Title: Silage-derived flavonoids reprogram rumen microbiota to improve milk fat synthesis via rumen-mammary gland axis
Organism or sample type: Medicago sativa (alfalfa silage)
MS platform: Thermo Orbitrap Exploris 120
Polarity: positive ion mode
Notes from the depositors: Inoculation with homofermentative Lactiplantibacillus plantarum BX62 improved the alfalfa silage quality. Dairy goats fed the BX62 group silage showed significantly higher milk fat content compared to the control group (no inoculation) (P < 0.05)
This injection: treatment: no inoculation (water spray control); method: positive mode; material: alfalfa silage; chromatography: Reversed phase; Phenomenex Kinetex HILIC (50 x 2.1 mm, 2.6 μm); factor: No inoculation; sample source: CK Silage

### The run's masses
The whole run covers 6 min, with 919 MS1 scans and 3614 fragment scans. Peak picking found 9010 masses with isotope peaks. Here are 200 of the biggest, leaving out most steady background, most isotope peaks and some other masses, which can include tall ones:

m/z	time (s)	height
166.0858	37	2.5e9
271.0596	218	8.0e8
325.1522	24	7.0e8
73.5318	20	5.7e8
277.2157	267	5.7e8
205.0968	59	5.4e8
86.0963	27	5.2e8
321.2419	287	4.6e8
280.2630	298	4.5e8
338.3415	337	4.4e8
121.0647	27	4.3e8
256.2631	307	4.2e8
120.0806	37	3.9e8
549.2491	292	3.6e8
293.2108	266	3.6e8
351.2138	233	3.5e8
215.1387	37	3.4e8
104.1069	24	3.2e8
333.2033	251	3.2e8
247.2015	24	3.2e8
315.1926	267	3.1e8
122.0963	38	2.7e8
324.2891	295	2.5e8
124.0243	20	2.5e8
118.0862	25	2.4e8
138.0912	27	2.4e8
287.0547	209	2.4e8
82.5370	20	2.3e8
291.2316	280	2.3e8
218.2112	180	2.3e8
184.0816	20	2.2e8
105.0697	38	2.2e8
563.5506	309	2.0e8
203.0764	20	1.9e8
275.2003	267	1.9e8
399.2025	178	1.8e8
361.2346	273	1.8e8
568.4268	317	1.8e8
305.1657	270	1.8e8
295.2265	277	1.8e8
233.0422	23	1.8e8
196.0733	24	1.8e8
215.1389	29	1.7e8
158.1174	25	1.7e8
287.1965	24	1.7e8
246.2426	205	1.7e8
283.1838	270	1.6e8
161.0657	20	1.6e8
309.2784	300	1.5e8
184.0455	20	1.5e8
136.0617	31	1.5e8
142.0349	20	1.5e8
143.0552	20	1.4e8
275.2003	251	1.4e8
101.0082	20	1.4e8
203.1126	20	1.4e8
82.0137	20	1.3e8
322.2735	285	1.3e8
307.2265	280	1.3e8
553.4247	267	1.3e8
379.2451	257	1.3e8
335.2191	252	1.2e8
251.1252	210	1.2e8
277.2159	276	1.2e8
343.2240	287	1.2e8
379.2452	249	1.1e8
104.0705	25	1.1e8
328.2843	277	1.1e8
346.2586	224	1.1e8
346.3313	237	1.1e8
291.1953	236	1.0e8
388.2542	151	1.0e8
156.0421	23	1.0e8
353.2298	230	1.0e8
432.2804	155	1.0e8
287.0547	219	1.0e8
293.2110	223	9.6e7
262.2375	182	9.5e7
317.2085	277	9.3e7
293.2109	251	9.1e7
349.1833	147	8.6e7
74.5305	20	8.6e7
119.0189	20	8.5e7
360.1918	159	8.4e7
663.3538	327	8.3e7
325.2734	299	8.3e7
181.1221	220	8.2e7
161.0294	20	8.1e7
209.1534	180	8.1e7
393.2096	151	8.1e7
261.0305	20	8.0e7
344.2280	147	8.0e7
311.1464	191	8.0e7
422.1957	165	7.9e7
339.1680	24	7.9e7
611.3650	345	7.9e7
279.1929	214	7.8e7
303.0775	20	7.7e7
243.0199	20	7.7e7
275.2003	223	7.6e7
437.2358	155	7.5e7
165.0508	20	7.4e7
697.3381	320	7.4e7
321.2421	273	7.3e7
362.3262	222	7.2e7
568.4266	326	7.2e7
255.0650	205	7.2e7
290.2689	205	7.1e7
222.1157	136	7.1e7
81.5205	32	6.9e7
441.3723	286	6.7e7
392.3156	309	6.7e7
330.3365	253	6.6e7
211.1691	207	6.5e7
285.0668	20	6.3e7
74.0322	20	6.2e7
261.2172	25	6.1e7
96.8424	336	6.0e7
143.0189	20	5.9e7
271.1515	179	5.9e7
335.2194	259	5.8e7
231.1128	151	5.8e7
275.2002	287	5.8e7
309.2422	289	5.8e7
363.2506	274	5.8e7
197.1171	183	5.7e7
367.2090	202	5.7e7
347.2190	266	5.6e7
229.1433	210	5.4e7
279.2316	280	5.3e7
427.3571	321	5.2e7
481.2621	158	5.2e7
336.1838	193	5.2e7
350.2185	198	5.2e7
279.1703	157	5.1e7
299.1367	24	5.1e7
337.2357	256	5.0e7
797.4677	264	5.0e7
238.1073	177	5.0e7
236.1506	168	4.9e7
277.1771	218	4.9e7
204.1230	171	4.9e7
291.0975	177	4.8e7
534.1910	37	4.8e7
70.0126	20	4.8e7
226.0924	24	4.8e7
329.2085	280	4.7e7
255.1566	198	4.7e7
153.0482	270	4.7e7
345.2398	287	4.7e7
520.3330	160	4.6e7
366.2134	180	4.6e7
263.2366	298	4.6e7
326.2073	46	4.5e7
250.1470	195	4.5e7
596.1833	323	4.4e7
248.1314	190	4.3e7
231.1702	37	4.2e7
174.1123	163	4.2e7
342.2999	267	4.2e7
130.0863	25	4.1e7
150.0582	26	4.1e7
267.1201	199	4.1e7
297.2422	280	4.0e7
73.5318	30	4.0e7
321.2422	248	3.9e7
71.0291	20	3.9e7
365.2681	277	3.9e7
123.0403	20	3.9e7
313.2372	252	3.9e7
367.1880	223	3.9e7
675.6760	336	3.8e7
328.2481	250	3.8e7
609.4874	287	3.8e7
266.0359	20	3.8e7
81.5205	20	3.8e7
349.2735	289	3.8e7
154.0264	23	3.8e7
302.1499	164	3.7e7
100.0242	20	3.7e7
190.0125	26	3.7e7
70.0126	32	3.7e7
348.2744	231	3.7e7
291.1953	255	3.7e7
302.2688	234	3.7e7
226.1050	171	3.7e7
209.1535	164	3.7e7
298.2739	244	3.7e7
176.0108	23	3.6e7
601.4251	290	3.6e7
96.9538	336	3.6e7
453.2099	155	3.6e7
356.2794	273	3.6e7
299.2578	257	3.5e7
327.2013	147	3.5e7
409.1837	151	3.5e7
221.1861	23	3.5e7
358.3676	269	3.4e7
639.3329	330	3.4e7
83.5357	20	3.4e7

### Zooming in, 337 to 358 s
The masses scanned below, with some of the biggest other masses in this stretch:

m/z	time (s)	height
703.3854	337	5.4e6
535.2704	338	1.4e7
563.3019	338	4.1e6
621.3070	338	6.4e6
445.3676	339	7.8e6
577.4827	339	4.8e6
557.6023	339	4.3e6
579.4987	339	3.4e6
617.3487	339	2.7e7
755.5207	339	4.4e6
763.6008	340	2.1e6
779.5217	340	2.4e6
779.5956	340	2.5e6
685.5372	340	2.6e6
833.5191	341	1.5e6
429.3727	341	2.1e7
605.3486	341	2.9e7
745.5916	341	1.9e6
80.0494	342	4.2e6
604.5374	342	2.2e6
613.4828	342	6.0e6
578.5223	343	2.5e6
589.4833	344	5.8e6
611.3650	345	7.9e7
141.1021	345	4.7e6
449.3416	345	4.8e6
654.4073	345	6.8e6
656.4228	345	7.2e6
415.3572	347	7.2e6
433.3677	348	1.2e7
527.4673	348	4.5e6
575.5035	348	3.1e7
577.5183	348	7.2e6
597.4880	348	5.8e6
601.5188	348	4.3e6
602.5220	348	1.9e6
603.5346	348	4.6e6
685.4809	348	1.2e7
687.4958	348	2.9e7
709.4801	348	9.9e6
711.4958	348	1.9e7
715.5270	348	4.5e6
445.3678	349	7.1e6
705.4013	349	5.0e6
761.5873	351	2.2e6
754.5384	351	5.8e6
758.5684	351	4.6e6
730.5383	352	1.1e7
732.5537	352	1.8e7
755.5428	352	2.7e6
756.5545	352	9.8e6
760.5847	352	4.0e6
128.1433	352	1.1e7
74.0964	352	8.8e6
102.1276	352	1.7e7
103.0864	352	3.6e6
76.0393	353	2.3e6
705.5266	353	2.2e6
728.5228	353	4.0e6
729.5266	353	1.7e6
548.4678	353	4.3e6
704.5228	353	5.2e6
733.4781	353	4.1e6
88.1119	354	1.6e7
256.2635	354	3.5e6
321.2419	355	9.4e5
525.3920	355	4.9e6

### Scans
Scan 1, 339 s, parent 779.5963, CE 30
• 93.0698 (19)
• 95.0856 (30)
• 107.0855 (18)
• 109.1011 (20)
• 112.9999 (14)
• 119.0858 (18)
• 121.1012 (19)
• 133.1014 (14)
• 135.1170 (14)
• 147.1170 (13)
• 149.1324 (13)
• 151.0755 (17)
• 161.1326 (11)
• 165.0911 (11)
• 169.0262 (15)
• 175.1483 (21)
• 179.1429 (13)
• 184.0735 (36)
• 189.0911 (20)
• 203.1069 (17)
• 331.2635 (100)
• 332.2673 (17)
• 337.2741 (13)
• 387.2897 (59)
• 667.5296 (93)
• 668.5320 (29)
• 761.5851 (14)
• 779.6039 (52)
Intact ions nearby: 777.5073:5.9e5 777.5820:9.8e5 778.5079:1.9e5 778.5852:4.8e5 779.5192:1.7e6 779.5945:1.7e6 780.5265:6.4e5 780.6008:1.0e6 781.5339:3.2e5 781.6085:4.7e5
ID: Neutral losses: H2O to 761.5851. Low-mass fragments fit 165.0911 C10H13O2+, 161.1326 C12H17+, 151.0755 C9H11O2+, 149.1324 C11H17+, 147.1170 C11H15+, 135.1170 C10H15+, 133.1014 C10H13+, 121.1012 C9H13+, 119.0858 C9H11+, 109.1011 C8H13+, 107.0855 C8H11+, 95.0856 C7H11+, 93.0698 C7H9+.

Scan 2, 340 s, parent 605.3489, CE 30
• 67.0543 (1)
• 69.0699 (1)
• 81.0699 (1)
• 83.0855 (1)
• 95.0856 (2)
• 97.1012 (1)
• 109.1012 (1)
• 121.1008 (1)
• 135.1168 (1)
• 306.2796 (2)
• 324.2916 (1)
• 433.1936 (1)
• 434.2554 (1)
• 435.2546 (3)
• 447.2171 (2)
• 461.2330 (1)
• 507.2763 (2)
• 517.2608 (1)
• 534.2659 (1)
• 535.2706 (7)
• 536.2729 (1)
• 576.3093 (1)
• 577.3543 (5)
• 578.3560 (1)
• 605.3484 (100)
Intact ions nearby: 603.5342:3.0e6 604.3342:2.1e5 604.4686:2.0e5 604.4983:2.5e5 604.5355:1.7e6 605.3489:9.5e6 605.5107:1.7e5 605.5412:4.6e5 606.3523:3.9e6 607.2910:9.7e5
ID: Neutral losses: CO to 577.3543. Low-mass fragments fit 135.1168 C10H15+, 121.1008 C9H13+, 109.1012 C8H13+, 97.1012 C7H13+, 95.0856 C7H11+, 83.0855 C6H11+, 81.0699 C6H9+, 69.0699 C5H9+, 67.0543 C5H7+.

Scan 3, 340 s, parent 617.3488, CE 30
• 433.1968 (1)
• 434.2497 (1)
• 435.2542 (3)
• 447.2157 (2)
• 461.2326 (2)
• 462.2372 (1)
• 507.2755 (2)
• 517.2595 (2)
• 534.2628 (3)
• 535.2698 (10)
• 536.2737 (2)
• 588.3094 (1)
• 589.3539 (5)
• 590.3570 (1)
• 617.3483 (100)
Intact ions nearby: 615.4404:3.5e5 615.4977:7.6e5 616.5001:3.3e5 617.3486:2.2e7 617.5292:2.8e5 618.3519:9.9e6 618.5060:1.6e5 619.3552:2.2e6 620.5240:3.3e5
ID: Neutral losses: CO to 589.3539. Formula candidates: C38H49O7+, score 0.09.

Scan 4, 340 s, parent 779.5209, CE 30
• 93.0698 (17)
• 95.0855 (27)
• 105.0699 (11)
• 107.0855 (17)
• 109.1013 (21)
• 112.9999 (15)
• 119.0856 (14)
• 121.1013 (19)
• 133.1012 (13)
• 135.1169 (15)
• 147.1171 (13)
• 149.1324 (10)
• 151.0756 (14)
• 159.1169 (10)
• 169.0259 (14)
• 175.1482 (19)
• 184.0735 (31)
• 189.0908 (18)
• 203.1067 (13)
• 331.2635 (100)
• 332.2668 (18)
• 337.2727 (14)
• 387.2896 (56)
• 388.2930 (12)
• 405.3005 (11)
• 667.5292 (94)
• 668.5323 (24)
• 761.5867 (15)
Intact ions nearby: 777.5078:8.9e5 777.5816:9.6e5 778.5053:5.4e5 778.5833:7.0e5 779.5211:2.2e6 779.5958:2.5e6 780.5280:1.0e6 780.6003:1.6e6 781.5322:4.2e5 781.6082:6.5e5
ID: Low-mass fragments fit 159.1169 C12H15+, 151.0756 C9H11O2+, 149.1324 C11H17+, 147.1171 C11H15+, 135.1169 C10H15+, 133.1012 C10H13+, 121.1013 C9H13+, 119.0856 C9H11+, 109.1013 C8H13+, 107.0855 C8H11+, 105.0699 C8H9+, 95.0855 C7H11+, 93.0698 C7H9+. The spectrum may be mixed.

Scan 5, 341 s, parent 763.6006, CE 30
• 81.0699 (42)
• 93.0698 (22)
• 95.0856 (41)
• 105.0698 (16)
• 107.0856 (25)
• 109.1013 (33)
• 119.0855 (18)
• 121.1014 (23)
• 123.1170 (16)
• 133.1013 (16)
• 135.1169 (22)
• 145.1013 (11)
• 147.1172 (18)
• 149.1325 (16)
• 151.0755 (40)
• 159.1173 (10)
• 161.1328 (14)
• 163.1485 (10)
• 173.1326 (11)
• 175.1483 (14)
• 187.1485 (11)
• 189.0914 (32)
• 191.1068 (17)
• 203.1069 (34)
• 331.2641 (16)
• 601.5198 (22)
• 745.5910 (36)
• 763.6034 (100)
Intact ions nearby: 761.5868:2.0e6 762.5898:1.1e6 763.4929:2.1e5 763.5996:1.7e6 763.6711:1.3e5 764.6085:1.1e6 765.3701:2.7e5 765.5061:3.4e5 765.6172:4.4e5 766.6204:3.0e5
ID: Neutral losses: H2O to 745.5910. Low-mass fragments fit 173.1326 C13H17+, 163.1485 C12H19+, 161.1328 C12H17+, 159.1173 C12H15+, 151.0755 C9H11O2+, 149.1325 C11H17+, 147.1172 C11H15+, 145.1013 C11H13+, 135.1169 C10H15+, 133.1013 C10H13+, 123.1170 C9H15+, 121.1014 C9H13+, 119.0855 C9H11+, 109.1013 C8H13+, 107.0856 C8H11+, 105.0698 C8H9+, 95.0856 C7H11+, 93.0698 C7H9+, 81.0699 C6H9+.

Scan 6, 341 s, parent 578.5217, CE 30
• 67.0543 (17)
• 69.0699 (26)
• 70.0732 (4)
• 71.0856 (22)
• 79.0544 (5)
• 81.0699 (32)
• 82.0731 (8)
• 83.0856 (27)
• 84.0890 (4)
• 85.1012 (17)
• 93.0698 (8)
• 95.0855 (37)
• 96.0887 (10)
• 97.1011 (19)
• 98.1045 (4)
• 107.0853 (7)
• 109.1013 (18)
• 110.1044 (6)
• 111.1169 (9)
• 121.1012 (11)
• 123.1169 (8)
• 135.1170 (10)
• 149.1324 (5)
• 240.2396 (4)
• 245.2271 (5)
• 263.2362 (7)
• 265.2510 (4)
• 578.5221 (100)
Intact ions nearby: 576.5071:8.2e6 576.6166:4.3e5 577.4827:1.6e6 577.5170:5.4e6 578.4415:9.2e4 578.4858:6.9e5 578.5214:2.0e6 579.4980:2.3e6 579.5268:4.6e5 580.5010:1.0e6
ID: The ion is C37H69O4+. What was isolated is the M+1 isotope of that ion.

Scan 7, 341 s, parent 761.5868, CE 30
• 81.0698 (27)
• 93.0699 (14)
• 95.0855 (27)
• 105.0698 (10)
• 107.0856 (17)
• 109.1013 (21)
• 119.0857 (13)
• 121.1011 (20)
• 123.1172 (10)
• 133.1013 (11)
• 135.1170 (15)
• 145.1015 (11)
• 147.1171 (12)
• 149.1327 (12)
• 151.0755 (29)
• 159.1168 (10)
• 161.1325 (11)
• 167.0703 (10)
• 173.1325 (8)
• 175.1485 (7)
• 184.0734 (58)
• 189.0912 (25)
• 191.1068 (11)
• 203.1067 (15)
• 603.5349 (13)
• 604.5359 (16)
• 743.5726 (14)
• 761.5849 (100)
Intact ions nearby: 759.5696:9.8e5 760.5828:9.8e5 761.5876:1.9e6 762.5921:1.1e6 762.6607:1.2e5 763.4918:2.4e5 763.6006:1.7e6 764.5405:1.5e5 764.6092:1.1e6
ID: Tentative composition C42H83NO8P+. What was isolated is the M+1 isotope of that ion.

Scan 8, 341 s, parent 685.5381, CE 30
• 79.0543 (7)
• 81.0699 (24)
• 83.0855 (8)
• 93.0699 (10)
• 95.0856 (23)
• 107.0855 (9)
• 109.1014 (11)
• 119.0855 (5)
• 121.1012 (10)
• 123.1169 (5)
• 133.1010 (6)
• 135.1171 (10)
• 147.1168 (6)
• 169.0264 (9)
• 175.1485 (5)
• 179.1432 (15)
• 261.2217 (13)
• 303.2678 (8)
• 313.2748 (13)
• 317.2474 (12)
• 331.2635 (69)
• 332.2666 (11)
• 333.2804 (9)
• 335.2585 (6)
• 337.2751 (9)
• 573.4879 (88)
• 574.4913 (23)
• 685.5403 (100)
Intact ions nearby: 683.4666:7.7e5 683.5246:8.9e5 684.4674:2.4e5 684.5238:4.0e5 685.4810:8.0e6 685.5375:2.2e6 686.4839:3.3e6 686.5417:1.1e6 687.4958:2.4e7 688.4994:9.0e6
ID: Low-mass fragments fit 147.1168 C11H15+, 135.1171 C10H15+, 133.1010 C10H13+, 123.1169 C9H15+, 121.1012 C9H13+, 119.0855 C9H11+, 109.1014 C8H13+, 107.0855 C8H11+, 95.0856 C7H11+, 93.0699 C7H9+, 83.0855 C6H11+, 81.0699 C6H9+, 79.0543 C6H7+. The spectrum may be mixed.

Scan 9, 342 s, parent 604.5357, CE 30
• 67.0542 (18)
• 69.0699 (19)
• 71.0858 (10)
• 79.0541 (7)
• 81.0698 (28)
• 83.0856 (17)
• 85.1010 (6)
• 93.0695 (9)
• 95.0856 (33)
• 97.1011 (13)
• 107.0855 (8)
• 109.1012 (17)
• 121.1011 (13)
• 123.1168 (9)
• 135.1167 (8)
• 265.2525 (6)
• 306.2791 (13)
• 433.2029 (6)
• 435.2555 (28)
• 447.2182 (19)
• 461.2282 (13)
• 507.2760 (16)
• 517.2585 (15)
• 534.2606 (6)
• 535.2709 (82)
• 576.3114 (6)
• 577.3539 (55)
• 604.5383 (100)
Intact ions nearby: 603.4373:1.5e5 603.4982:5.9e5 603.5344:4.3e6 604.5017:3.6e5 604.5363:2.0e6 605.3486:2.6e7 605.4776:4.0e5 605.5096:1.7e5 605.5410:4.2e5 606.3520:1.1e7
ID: Tentative composition C39H71O4+. What was isolated is the M+1 isotope of that ion.

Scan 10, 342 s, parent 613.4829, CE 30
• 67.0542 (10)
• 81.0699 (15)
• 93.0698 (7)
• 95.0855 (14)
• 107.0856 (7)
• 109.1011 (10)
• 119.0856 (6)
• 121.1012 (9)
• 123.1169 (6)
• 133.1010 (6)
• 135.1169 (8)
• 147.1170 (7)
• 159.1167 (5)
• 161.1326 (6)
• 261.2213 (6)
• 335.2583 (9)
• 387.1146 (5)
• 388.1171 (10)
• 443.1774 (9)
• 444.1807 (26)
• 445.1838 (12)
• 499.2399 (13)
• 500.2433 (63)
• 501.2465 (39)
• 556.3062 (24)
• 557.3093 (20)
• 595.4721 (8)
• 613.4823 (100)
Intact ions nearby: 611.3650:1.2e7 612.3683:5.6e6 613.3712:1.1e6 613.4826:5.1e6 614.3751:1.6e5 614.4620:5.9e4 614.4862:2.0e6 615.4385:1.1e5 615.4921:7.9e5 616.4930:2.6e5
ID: The ion is C39H65O5+. This scan alone may not settle the call. Much of the strong signal is not assigned to this ion.

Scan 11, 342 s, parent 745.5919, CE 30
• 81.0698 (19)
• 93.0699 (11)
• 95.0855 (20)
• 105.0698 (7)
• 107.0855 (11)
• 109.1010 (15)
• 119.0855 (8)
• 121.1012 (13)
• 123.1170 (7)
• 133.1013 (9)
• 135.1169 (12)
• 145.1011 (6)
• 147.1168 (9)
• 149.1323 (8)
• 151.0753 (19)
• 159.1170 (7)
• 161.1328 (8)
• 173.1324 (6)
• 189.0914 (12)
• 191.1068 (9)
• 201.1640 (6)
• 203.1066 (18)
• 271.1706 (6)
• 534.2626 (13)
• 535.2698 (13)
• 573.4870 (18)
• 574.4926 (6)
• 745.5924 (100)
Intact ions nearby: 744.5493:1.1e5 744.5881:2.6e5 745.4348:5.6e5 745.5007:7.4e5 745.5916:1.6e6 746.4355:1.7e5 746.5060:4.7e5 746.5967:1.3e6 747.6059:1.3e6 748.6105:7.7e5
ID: Formula candidates: C53H77O2+, score 0.64; C41H81N2O9+, score 0.15. Top candidate: [M+H]+ of C53H76O2. Under C53H77O2+: assigned product ions: 203.1066 C13H15O2+, 201.1640 C15H21+, 191.1068 C12H15O2+, 189.0914 C12H13O2+, 173.1324 C13H17+, 161.1328 C12H17+, 159.1170 C12H15+, 151.0753 C9H11O2+, 149.1323 C11H17+, 147.1168 C11H15+, 145.1011 C11H13+, 135.1169 C10H15+, 133.1013 C10H13+, 123.1170 C9H15+, 121.1012 C9H13+, 119.0855 C9H11+, 109.1010 C8H13+, 107.0855 C8H11+, 105.0698 C8H9+, 95.0855 C7H11+, 93.0699 C7H9+, 81.0698 C6H9+.

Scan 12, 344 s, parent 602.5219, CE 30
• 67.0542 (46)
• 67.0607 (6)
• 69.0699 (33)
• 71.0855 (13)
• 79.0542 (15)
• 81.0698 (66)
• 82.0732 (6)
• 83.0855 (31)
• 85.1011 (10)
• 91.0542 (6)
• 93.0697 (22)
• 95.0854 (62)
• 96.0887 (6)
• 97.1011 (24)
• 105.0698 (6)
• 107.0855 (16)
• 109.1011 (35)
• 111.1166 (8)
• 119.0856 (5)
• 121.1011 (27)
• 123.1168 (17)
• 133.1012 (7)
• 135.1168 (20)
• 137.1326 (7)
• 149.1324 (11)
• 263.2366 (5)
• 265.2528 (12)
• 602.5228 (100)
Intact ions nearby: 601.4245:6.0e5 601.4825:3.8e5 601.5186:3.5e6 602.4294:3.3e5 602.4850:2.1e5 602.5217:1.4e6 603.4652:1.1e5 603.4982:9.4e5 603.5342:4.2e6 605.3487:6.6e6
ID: Low-mass fragments fit 149.1324 C11H17+, 137.1326 C10H17+, 135.1168 C10H15+, 133.1012 C10H13+, 123.1168 C9H15+, 121.1011 C9H13+, 119.0856 C9H11+, 111.1166 C8H15+, 109.1011 C8H13+, 107.0855 C8H11+, 105.0698 C8H9+, 97.1011 C7H13+, 95.0854 C7H11+, 93.0697 C7H9+, 91.0542 C7H7+, 85.1011 C6H13+, 83.0855 C6H11+, 81.0698 C6H9+, 79.0542 C6H7+, 71.0855 C5H11+, 69.0699 C5H9+, 67.0542 C5H7+.

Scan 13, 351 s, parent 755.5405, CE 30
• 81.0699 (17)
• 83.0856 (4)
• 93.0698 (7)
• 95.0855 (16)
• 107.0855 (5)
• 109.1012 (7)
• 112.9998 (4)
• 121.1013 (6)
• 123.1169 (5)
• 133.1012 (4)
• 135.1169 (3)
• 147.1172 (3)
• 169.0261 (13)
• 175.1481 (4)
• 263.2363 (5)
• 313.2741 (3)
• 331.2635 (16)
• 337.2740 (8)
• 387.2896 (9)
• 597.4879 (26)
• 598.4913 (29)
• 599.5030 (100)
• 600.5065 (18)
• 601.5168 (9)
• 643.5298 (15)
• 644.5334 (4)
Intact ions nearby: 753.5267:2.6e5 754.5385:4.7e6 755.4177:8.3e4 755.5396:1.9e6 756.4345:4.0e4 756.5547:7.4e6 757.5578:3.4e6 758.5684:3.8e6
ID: Tentative composition C42H77NO8P+. What was isolated is the M+1 isotope of that ion.

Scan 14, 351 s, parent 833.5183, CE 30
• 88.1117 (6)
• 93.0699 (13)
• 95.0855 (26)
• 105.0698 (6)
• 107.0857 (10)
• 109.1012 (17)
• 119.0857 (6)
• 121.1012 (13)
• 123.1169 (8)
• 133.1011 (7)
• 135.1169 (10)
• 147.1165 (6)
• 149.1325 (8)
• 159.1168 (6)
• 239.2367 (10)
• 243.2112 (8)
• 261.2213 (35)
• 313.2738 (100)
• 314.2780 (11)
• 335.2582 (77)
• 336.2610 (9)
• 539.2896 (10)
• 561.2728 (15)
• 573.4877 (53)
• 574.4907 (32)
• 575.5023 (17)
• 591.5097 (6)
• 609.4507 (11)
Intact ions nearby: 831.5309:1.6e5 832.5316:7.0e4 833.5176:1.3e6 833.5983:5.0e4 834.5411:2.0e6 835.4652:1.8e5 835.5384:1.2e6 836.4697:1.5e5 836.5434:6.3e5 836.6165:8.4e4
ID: Low-mass fragments fit 159.1168 C12H15+, 149.1325 C11H17+, 147.1165 C11H15+, 135.1169 C10H15+, 133.1011 C10H13+, 123.1169 C9H15+, 121.1012 C9H13+, 119.0857 C9H11+, 109.1012 C8H13+, 107.0857 C8H11+, 105.0698 C8H9+, 95.0855 C7H11+, 93.0699 C7H9+, 88.1117 C5H14N+.

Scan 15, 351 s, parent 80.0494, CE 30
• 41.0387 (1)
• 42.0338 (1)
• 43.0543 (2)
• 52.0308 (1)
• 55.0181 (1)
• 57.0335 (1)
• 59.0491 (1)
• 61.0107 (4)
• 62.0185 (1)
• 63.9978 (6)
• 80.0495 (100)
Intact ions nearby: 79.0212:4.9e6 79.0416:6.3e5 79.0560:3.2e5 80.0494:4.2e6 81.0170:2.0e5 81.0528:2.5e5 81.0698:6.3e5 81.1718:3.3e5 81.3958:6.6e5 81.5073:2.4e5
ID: Tentative composition C5H6N+.

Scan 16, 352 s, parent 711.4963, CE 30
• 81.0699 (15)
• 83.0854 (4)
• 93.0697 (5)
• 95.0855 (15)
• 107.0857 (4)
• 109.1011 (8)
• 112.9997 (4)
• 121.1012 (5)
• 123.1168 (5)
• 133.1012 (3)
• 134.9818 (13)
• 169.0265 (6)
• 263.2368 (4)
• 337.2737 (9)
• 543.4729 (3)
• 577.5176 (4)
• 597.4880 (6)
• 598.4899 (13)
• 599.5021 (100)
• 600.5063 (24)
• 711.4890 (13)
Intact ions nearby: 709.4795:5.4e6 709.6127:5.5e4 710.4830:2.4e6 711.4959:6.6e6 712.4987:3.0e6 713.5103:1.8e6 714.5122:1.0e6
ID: [M+H]+ of C40H71O8P; a weak lead is CCCCCC=CCC=CCCCCCCCC(=O)OCC(COP(=O)(O)OC)OC(=O)CCCCCCCC=CCC=CCCCCC or something close to it.
Assigned peaks: m/z 711.4890 C40H72O8P+ (precursor); m/z 599.5021 C39H67O4+; m/z 597.4880 C39H65O4+; m/z 577.5176 C37H69O4+; m/z 337.2737 C21H37O3+; m/z 263.2368 C18H31O+; m/z 169.0265 C4H10O5P+; m/z 123.1168 C9H15+; m/z 121.1012 C9H13+; m/z 112.9997 CH6O4P+; m/z 109.1011 C8H13+; m/z 107.0857 C8H11+; m/z 95.0855 C7H11+; m/z 93.0697 C7H9+; m/z 81.0699 C6H9+

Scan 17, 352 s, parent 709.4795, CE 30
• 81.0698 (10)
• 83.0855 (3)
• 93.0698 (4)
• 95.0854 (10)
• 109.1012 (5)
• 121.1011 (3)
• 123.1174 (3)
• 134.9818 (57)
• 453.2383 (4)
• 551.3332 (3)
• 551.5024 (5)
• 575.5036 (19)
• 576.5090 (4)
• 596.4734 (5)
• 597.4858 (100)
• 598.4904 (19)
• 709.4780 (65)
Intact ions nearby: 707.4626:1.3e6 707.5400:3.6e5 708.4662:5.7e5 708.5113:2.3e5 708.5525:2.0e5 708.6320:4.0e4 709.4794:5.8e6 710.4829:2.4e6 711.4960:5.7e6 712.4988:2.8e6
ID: Ion C38H71NaO8P+, likely [M+Na]+ of C38H71O8P; structure open.

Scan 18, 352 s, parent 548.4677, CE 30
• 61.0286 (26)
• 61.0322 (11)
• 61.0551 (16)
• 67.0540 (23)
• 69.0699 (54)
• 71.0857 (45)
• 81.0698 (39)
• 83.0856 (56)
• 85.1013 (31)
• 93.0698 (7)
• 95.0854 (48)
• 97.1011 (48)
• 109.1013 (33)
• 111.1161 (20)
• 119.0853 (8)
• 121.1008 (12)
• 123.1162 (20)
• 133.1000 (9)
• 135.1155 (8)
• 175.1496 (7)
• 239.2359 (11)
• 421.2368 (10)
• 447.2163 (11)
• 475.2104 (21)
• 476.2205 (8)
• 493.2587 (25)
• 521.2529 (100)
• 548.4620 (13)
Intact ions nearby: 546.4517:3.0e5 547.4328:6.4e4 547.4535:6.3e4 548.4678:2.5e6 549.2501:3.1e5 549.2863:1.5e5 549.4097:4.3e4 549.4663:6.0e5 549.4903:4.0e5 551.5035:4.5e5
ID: Low-mass fragments fit 121.1008 C9H13+, 119.0853 C9H11+, 109.1013 C8H13+, 97.1011 C7H13+, 95.0854 C7H11+, 93.0698 C7H9+, 85.1013 C6H13+, 83.0856 C6H11+, 81.0698 C6H9+, 71.0857 C5H11+, 69.0699 C5H9+, 67.0540 C5H7+, 61.0286 C2H5O2+.

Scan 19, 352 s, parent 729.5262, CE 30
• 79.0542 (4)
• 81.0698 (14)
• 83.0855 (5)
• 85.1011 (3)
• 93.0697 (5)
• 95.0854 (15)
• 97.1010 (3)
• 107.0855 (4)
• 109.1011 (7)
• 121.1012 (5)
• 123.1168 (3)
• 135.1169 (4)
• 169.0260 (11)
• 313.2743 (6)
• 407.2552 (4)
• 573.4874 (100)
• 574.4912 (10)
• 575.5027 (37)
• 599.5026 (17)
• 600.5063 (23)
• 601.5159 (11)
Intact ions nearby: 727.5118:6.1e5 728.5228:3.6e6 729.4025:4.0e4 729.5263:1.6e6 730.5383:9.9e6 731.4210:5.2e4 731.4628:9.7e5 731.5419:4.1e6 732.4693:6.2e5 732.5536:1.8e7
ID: [M+NH4]+ of C40H71O8P; a weak lead is CCCCCC=CCC=CCCCCCCCC(=O)OCC(COP(=O)(O)OC)OC(=O)CCCCCCCC=CCC=CCCCCC or something close to it. What was isolated is the M+1 isotope of that ion.

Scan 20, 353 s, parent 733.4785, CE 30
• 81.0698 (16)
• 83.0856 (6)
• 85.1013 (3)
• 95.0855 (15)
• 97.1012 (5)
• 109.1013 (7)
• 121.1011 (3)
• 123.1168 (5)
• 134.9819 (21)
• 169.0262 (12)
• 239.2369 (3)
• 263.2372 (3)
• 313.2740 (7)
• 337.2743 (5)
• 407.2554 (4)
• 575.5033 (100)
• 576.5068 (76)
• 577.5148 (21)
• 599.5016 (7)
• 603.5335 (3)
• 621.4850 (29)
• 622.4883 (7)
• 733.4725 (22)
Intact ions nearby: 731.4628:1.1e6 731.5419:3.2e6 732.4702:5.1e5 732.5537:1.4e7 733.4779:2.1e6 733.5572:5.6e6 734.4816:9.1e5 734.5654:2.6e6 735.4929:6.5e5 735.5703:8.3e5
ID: [M+Na]+ of C40H71O8P; a weak lead is CCCCCC=CCC=CCCCCCCCC(=O)OCC(COP(=O)(O)OC)OC(=O)CCCCCCCC=CCC=CCCCCC or something close to it. This ion alone may not settle the call. The spectrum may be mixed.
Assigned peaks: m/z 733.4725 C40H71NaO8P+ (precursor); m/z 575.5033 C37H67O4+; m/z 337.2743 C21H37O3+; m/z 313.2740 C19H37O3+; m/z 134.9819 CH5NaO4P+; m/z 123.1168 C9H15+; m/z 109.1013 C8H13+; m/z 97.1012 C7H13+; m/z 95.0855 C7H11+; m/z 83.0856 C6H11+; m/z 81.0698 C6H9+

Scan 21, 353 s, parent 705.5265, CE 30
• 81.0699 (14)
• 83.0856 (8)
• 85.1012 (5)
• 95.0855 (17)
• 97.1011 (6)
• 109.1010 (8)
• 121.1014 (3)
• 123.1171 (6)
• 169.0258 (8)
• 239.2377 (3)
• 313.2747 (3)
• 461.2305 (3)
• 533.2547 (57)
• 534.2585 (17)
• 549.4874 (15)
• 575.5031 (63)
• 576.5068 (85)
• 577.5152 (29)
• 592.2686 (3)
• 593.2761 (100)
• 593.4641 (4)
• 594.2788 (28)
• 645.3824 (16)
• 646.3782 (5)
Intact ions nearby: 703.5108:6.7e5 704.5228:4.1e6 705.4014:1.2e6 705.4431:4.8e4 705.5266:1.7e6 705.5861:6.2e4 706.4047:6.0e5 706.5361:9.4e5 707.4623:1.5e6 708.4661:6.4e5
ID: Tentative composition C38H75NO8P+. What was isolated is the M+1 isotope of that ion.

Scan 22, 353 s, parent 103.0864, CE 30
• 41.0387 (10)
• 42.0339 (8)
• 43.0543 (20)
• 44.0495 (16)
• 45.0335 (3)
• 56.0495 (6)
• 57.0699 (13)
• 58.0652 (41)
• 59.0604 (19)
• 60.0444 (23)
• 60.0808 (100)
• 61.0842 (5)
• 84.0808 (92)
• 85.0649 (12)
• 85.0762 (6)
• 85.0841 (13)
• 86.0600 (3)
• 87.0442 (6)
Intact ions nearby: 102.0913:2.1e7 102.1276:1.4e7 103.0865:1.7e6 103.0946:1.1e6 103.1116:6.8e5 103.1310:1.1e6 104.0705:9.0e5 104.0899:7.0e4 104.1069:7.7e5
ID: Ion C4H11N2O+, likely [M+H]+ of C4H10N2O; structure open. The spectrum may be mixed.
Assigned peaks: m/z 85.0762 C4H9N2+ loss of H2O; m/z 60.0808 C3H10N+ loss of HNCO; m/z 60.0444 C2H6NO+ loss of C2H5N; m/z 59.0604 C2H7N2+ loss of C2H4O; m/z 58.0652 C3H8N+ loss of CH3NO; m/z 56.0495 C3H6N+ loss of CH5NO; m/z 44.0495 C2H6N+ loss of C2H5NO; m/z 43.0543 C3H7+ loss of CH4N2O; m/z 42.0339 C2H4N+ loss of C2H7NO; m/z 41.0387 C3H5+ loss of CH6N2O

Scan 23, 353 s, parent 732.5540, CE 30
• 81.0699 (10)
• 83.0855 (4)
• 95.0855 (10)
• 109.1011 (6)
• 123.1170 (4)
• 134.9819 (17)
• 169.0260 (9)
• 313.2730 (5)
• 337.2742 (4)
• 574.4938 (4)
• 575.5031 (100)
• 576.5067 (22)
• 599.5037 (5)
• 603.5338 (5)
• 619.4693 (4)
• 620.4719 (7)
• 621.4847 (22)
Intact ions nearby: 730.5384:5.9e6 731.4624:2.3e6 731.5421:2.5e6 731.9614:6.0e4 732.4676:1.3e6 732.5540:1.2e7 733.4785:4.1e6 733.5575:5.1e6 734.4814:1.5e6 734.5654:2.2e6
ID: Tentative composition C40H79NO8P+.
Assigned peaks: m/z 621.4847 C34H70O7P+; m/z 603.5338 C39H71O4+; m/z 599.5037 C39H67O4+; m/z 575.5031 C37H67O4+; m/z 313.2730 C19H37O3+; m/z 169.0260 C4H10O5P+; m/z 109.1011 C8H13+; m/z 95.0855 C7H11+; m/z 83.0855 C6H11+; m/z 81.0699 C6H9+

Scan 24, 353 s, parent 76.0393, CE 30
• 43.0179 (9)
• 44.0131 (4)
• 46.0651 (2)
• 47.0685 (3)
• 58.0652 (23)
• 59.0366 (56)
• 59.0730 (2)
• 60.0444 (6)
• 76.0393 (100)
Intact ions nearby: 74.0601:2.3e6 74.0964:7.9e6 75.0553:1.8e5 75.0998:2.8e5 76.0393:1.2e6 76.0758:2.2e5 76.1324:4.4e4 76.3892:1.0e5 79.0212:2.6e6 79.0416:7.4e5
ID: Ion C2H6NO2+, likely [M+H]+ of C2H5NO2; structure open.
Possible structures for C2H5NO2 [M+H]+ (probability): Acetohydroxamic acid, CC(=O)NO, p=0.19; aci-nitroethane, CC=[N+]([O-])O, p=0.14; 1-hydroperoxyethenamine, C=C(N)OO, p=0.03; not listed, p=0.64
Assigned peaks: m/z 76.0393 C2H6NO2+ (precursor); m/z 44.0131 CH2NO+ loss of CH4O

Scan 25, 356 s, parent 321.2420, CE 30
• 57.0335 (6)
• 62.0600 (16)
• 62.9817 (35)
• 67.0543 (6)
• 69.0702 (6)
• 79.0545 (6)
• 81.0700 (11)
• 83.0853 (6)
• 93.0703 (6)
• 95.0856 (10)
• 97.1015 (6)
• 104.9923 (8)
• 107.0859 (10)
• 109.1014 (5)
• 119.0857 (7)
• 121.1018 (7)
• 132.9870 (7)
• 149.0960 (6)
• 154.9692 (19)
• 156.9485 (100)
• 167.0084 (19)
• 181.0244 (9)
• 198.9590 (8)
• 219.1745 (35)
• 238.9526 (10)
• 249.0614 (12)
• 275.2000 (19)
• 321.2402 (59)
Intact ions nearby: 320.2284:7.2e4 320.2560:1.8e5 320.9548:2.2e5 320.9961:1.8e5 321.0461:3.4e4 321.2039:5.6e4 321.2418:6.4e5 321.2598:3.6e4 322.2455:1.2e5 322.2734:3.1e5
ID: Neutral losses: C2H6O to 275.2000. Low-mass fragments fit 149.0960 C10H13O+, 119.0857 C9H11+, 109.1014 C8H13+, 107.0859 C8H11+, 97.1015 C7H13+, 95.0856 C7H11+, 93.0703 C7H9+, 83.0853 C6H11+, 81.0700 C6H9+, 79.0545 C6H7+, 69.0702 C5H9+, 67.0543 C5H7+, 62.0600 C2H8NO+, 57.0335 C3H5O+.

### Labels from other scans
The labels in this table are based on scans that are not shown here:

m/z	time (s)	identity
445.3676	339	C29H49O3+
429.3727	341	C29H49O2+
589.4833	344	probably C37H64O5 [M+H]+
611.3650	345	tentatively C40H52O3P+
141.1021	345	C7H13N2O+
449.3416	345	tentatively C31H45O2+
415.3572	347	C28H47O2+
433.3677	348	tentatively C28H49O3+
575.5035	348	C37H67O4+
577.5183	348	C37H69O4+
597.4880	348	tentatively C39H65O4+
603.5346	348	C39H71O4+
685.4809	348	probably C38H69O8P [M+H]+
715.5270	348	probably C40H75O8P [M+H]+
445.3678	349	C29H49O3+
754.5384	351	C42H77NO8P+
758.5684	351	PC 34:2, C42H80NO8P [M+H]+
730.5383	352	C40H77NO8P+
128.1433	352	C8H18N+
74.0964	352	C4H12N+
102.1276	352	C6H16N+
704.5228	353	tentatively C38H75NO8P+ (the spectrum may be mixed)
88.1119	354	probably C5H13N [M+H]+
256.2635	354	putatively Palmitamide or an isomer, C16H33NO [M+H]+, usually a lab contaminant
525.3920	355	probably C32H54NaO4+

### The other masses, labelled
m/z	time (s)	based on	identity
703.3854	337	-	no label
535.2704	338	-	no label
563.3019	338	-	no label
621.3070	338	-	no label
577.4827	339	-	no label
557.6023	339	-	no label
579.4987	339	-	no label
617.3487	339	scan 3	no label
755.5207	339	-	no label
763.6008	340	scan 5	no label
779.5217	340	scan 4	no label
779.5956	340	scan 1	no label
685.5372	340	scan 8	no label
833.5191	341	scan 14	no label
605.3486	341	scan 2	no label
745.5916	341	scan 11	no label
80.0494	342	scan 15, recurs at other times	tentatively C5H6N+ (perhaps background, or a peak's tail)
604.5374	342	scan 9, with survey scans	probably an isotope peak of 603.5346
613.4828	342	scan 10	probably C39H65O5+ (the spectrum may be mixed)
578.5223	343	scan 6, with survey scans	probably an isotope peak of 577.5183
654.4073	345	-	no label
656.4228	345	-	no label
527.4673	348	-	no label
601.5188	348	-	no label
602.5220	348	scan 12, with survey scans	probably an isotope peak of 601.5188
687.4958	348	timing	probably [M+H]+ of the molecule that gives 709.4801 (C38H71O8P)
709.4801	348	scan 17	probably C38H71O8P [M+Na]+
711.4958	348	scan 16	tentatively CCCCCC=CCC=CCCCCCCCC(=O)OCC(COP(=O)(O)OC)OC(=O)CCCCCCCC=CCC=CCCCCC or an isomer, C40H71O8P [M+H]+
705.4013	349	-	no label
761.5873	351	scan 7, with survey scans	probably an isotope peak of 760.5847
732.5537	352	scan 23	tentatively C40H79NO8P+
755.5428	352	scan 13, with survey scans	probably an isotope peak of 754.5384
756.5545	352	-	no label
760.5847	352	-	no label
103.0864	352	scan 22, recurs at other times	probably C4H10N2O [M+H]+ (the spectrum may be mixed) (perhaps background, or a peak's tail)
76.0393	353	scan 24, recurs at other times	probably C2H5NO2 [M+H]+ (perhaps background, or a peak's tail)
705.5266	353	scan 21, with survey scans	probably an isotope peak of 704.5228
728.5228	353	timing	probably [M+NH4]+ of the molecule that gives 733.4781 (C40H71O8P)
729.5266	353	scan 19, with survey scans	probably an isotope peak of 728.5228
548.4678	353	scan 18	no label
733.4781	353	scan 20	tentatively CCCCCC=CCC=CCCCCCCCC(=O)OCC(COP(=O)(O)OC)OC(=O)CCCCCCCC=CCC=CCCCCC or an isomer, C40H71O8P [M+Na]+ (the spectrum may be mixed)
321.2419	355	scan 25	no label

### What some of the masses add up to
- At 348 s, 2 masses probably come from one molecule, C38H71O8P: 709.4801 [M+Na]+ and 687.4958 [M+H]+.
- At 353 s, 2 masses probably come from one molecule, tentatively CCCCCC=CCC=CCCCCCCCC(=O)OCC(COP(=O)(O)OC)OC(=O)CCCCCCCC=CCC=CCCCCC or an isomer (C40H71O8P): 733.4781 [M+Na]+ and 728.5228 [M+NH4]+.